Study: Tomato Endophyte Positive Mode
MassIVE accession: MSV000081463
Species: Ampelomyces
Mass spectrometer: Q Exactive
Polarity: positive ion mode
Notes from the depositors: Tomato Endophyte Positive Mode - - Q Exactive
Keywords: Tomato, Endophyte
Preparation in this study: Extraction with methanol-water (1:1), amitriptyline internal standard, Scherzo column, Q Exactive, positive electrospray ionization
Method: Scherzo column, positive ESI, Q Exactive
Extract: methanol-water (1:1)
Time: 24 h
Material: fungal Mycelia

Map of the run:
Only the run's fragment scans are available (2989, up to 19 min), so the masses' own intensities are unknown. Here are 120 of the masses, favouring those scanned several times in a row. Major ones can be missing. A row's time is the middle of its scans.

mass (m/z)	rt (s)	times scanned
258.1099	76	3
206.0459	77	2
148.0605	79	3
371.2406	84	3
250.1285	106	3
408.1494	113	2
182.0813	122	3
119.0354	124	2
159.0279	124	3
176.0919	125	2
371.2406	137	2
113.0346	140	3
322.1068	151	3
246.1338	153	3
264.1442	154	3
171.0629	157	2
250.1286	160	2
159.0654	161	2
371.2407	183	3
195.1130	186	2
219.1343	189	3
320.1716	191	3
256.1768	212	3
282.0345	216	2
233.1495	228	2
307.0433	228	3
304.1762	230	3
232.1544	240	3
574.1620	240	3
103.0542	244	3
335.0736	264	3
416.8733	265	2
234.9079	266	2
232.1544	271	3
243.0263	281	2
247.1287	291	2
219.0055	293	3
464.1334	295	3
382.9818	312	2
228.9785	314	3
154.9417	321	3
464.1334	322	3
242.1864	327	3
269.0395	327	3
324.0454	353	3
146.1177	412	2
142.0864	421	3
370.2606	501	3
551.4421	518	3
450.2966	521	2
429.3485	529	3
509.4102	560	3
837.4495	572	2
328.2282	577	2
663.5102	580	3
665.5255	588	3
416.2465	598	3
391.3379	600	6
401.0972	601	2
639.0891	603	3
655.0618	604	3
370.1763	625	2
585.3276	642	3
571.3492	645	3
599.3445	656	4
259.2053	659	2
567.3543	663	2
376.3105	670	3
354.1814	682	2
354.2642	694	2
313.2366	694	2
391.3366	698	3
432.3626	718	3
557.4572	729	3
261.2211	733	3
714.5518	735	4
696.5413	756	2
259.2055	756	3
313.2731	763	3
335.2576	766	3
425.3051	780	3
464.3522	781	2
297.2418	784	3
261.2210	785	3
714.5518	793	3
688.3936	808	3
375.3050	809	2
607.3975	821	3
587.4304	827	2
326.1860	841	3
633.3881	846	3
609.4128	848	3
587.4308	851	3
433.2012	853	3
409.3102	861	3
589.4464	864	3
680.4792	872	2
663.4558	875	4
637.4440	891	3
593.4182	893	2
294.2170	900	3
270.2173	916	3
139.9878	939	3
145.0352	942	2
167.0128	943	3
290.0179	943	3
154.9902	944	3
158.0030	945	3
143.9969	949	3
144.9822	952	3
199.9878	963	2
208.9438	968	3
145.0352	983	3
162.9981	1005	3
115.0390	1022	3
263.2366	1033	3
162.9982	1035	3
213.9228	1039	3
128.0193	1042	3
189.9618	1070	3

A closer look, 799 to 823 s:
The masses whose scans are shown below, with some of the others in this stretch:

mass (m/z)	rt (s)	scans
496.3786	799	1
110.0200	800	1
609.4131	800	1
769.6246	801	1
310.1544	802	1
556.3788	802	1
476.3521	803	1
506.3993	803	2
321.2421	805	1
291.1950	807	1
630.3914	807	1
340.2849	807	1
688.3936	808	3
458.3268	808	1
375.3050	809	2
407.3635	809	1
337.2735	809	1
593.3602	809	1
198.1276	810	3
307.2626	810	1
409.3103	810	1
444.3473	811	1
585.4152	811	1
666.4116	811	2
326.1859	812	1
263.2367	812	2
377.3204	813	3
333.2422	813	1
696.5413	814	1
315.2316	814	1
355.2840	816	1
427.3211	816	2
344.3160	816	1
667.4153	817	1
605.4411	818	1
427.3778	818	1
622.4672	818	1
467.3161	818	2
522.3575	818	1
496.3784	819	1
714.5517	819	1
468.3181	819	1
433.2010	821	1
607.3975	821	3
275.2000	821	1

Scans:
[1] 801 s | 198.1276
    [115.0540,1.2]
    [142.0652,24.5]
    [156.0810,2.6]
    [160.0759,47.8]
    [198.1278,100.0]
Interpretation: Losses from the precursor: C4H8 to 142.0652. The ion is C14H16N+.

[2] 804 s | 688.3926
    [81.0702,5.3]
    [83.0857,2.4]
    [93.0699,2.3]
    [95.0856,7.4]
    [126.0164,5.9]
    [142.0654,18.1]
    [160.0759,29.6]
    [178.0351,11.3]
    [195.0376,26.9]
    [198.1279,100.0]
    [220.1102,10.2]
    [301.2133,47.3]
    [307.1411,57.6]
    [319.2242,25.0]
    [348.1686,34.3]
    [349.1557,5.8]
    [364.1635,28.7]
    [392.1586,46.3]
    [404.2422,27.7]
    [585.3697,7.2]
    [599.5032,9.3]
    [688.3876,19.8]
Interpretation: Low-mass fragments fit 142.0654 C10H8N+, 95.0856 C7H11+, 81.0702 C6H9+. No confident formula. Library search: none.

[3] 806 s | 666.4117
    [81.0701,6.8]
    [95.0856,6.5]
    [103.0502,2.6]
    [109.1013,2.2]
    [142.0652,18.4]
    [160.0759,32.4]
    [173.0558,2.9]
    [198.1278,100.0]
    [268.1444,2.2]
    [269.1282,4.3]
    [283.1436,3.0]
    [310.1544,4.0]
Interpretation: Low-mass fragments fit 142.0652 C10H8N+, 95.0856 C7H11+, 81.0701 C6H9+. Tentative formulas, best first: C38H56N3O7+ 0.10. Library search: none.

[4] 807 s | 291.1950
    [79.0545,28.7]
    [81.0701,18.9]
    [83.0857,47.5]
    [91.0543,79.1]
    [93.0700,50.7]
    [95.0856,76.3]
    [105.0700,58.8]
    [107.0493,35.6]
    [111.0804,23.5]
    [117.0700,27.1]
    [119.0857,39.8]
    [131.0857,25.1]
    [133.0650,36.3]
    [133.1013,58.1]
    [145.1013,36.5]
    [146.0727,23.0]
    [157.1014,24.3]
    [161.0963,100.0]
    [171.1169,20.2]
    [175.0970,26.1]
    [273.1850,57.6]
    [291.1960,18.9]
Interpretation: C18H27O3+; most likely C18H26O3 as [M+H]+. No structure assigned.

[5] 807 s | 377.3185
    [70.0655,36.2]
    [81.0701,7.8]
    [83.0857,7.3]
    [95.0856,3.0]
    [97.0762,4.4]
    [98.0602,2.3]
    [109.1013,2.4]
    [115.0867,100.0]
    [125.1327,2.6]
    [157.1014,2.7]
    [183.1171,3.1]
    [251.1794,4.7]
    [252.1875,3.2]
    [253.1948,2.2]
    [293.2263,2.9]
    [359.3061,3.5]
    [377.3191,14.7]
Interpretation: Best ion formula, uncertain: C23H41N2O2+. Class: Carboxylic acids and derivatives.

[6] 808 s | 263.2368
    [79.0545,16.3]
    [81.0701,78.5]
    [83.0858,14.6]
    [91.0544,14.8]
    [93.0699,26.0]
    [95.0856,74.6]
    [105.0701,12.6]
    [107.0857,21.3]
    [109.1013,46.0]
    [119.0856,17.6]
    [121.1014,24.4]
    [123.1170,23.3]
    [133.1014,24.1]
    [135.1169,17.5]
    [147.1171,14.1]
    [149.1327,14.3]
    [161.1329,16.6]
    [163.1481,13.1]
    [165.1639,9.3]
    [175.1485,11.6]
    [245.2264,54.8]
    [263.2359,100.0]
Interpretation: The ion is C18H31O+.

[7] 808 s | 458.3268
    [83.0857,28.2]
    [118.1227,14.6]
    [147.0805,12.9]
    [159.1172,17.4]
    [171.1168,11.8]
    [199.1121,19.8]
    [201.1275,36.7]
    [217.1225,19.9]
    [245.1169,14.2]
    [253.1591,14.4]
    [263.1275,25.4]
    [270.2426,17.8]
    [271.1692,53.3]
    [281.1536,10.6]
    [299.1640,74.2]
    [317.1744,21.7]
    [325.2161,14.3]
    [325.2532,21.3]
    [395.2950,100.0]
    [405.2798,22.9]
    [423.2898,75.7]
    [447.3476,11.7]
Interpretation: The ion is C28H44NO4+.

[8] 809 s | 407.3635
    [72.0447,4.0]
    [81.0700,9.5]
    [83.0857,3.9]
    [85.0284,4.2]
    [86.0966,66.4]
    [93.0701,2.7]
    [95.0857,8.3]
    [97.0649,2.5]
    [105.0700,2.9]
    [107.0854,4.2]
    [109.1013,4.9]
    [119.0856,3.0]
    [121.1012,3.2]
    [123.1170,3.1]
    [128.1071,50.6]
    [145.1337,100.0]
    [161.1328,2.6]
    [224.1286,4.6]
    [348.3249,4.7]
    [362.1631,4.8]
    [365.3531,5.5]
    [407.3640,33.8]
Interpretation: Fragment formulas: 145.1337 C7H17N2O+, 128.1071 C7H14NO+, 86.0966 C5H12N+. C25H47N2O2+; most likely C25H46N2O2 as [M+H]+. No structure assigned.

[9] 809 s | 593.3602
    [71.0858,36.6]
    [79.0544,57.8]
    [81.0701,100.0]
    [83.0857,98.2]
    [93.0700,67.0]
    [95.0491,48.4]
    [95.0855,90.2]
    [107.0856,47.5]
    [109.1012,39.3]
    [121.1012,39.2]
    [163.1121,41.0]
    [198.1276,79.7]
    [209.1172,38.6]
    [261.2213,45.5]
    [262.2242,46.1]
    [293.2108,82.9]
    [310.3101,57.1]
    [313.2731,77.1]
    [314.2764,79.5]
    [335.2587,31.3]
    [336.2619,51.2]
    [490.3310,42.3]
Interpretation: Low-mass fragments fit 95.0855 C7H11+, 93.0700 C7H9+, 83.0857 C6H11+, 81.0701 C6H9+, 79.0544 C6H7+. No confident formula. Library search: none.

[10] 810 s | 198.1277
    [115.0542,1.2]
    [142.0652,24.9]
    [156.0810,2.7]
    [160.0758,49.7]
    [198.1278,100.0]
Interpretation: Losses from the precursor: C4H8 to 142.0652. The ion is C14H16N+.

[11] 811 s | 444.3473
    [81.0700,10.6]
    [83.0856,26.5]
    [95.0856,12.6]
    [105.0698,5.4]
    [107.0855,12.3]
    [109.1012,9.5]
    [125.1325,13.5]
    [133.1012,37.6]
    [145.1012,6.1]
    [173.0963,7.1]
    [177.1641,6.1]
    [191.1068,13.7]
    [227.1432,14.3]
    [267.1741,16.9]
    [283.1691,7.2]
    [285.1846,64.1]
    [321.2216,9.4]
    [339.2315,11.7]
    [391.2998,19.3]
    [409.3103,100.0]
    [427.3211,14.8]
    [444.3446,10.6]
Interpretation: The ion is C28H46NO3+.

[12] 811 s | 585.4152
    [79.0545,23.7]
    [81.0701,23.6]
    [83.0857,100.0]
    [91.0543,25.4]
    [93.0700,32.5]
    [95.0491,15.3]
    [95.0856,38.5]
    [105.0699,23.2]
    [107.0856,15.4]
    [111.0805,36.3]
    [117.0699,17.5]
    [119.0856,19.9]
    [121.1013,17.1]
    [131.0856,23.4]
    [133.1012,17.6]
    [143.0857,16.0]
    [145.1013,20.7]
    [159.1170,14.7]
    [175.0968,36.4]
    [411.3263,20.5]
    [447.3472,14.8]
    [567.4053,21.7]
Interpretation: Best ion formula, uncertain: C36H57O6+.

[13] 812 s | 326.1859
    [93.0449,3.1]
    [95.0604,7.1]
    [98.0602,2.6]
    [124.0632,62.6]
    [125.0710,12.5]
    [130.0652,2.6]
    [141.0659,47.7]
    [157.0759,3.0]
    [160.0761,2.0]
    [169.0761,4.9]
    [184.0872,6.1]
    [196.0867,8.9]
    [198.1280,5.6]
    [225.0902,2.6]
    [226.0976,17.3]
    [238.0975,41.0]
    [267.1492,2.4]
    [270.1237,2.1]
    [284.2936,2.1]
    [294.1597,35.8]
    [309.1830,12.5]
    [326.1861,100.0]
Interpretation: C19H24N3O2+; most likely C19H23N3O2 as [M+H]+. No structure assigned.

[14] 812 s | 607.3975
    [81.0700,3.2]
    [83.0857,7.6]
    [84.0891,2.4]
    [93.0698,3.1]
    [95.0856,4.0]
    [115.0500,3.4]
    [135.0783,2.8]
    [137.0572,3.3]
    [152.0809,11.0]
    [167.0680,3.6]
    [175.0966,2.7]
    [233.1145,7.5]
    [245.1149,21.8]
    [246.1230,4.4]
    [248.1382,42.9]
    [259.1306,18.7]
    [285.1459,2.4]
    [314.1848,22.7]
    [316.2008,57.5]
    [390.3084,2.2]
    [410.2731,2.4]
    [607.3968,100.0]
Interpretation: Best ion formula, uncertain: C36H56NaO6+.

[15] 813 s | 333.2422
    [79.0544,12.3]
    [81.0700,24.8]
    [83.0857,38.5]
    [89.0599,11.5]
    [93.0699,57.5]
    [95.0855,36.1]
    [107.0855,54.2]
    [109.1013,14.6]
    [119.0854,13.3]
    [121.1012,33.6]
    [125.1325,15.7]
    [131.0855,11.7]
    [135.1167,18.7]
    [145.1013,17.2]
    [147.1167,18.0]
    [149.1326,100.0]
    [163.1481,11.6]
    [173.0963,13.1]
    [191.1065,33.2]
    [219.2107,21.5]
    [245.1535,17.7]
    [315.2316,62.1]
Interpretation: Assigned product ions: 315.2316 C21H31O2+, 149.1326 C11H17+, 107.0855 C8H11+, 93.0699 C7H9+. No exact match. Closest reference: FA 18:3;O ([M+H-H2O]+ 277.2162), shifted by +56.0262 (+C3H4O). 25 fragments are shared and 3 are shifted. Ion formula C21H33O3+. The link is tentative.

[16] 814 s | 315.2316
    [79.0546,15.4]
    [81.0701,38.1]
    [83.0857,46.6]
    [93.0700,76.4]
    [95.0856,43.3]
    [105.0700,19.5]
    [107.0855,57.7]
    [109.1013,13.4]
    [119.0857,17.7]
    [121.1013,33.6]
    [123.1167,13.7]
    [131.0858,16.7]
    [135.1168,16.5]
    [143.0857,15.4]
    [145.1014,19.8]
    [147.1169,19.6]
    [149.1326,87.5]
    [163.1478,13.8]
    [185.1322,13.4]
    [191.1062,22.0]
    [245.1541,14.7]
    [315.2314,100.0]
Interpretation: Assigned product ions: 149.1326 C11H17+, 107.0855 C8H11+, 95.0856 C7H11+, 93.0700 C7H9+, 83.0857 C6H11+, 81.0701 C6H9+. The ion is C21H31O2+.

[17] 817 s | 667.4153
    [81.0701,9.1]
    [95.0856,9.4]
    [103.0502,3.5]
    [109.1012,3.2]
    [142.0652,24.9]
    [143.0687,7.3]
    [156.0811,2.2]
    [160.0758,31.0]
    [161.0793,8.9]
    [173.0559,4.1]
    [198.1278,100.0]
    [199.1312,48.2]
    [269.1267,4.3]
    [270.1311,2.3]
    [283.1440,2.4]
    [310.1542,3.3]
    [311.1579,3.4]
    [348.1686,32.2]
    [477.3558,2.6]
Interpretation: Low-mass fragments fit 142.0652 C10H8N+, 95.0856 C7H11+, 81.0701 C6H9+. No confident formula. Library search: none.

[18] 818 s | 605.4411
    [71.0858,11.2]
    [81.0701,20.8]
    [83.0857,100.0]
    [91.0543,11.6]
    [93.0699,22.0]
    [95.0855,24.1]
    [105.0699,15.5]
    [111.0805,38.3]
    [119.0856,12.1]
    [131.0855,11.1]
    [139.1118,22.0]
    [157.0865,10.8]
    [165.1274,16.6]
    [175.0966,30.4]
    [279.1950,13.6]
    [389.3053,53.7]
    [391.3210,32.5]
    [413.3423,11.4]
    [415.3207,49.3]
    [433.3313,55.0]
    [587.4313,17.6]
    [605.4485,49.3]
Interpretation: Best ion formula, uncertain: C36H61O7+.

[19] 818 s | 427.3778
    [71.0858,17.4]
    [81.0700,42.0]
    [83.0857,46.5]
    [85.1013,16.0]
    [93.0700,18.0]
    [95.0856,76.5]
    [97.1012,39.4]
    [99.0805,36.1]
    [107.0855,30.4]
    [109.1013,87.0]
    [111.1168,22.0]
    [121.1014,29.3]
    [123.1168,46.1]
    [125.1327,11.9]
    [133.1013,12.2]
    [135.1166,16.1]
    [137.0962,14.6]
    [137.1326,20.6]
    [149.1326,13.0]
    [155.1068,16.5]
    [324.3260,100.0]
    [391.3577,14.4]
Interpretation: Losses from the precursor: 2 H2O to 391.3577. Low-mass fragments fit 123.1168 C9H15+, 109.1013 C8H13+, 95.0856 C7H11+, 83.0857 C6H11+, 81.0700 C6H9+. No confident formula. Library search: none.

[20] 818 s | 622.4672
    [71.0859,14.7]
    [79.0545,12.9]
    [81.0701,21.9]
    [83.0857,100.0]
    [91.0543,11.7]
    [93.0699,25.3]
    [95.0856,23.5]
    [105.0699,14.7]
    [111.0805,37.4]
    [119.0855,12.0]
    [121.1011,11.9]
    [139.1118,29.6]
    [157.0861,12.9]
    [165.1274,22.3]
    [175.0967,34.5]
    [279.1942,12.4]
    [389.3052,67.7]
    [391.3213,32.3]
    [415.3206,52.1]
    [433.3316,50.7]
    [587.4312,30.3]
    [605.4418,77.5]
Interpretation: Best ion formula, uncertain: C36H64NO7+.

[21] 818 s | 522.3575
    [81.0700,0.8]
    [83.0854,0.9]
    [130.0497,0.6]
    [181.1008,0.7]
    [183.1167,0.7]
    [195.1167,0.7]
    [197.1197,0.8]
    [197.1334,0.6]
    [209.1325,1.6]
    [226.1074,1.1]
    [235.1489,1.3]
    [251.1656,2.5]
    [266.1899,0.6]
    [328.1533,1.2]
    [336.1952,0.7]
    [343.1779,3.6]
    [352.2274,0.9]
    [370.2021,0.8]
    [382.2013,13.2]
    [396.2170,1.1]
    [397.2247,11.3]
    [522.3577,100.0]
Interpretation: Low-mass fragments fit 83.0854 C6H11+, 81.0700 C6H9+. Tentative formulas, best first: C33H48NO4+ 0.80. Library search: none.

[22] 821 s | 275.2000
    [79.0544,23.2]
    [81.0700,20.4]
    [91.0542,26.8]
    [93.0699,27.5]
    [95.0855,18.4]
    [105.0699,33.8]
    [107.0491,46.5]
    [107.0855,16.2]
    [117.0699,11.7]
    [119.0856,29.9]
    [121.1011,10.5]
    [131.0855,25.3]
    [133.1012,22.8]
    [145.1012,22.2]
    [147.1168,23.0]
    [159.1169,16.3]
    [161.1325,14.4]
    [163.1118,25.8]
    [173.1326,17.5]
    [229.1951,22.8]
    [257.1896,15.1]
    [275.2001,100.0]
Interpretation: Assigned product ions: 119.0856 C9H11+, 107.0491 C7H7O+, 105.0699 C8H9+. The ion is C18H27O2+.

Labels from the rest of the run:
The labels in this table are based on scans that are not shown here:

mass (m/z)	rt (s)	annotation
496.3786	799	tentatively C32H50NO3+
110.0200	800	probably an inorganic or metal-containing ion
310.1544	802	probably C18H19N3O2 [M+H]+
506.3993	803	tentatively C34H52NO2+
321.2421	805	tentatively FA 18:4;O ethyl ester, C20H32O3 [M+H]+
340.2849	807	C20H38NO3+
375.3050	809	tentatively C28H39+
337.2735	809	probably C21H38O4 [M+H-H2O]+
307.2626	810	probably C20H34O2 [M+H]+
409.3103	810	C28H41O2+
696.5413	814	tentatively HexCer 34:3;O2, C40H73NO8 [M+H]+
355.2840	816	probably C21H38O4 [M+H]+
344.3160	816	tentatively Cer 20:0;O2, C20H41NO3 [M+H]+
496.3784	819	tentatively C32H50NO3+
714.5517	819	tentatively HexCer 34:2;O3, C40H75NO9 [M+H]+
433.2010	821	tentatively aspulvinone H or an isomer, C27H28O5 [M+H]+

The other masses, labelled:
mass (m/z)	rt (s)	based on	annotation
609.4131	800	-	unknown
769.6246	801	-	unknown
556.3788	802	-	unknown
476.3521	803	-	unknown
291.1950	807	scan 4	probably C18H26O3 [M+H]+
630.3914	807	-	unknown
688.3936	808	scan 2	unknown
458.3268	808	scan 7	C28H44NO4+
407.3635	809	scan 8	probably C25H46N2O2 [M+H]+
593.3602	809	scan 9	unknown
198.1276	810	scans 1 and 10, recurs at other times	probably C14H16N+ (perhaps background, or a peak's tail)
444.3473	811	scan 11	C28H46NO3+
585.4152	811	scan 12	tentatively C36H57O6+
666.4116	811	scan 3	unknown
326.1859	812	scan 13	probably C19H23N3O2 [M+H]+
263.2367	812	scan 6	C18H31O+
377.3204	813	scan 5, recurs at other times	tentatively C23H41N2O2+ (perhaps background, or a peak's tail)
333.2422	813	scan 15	C21H33O3+
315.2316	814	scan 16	C21H31O2+
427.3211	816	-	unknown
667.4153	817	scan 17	unknown
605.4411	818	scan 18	tentatively C36H61O7+
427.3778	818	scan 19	unknown
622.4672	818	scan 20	tentatively C36H64NO7+
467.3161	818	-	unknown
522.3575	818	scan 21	unknown
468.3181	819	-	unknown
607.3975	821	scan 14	tentatively C36H56NaO6+
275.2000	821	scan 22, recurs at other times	C18H27O2+ (perhaps background, or a peak's tail)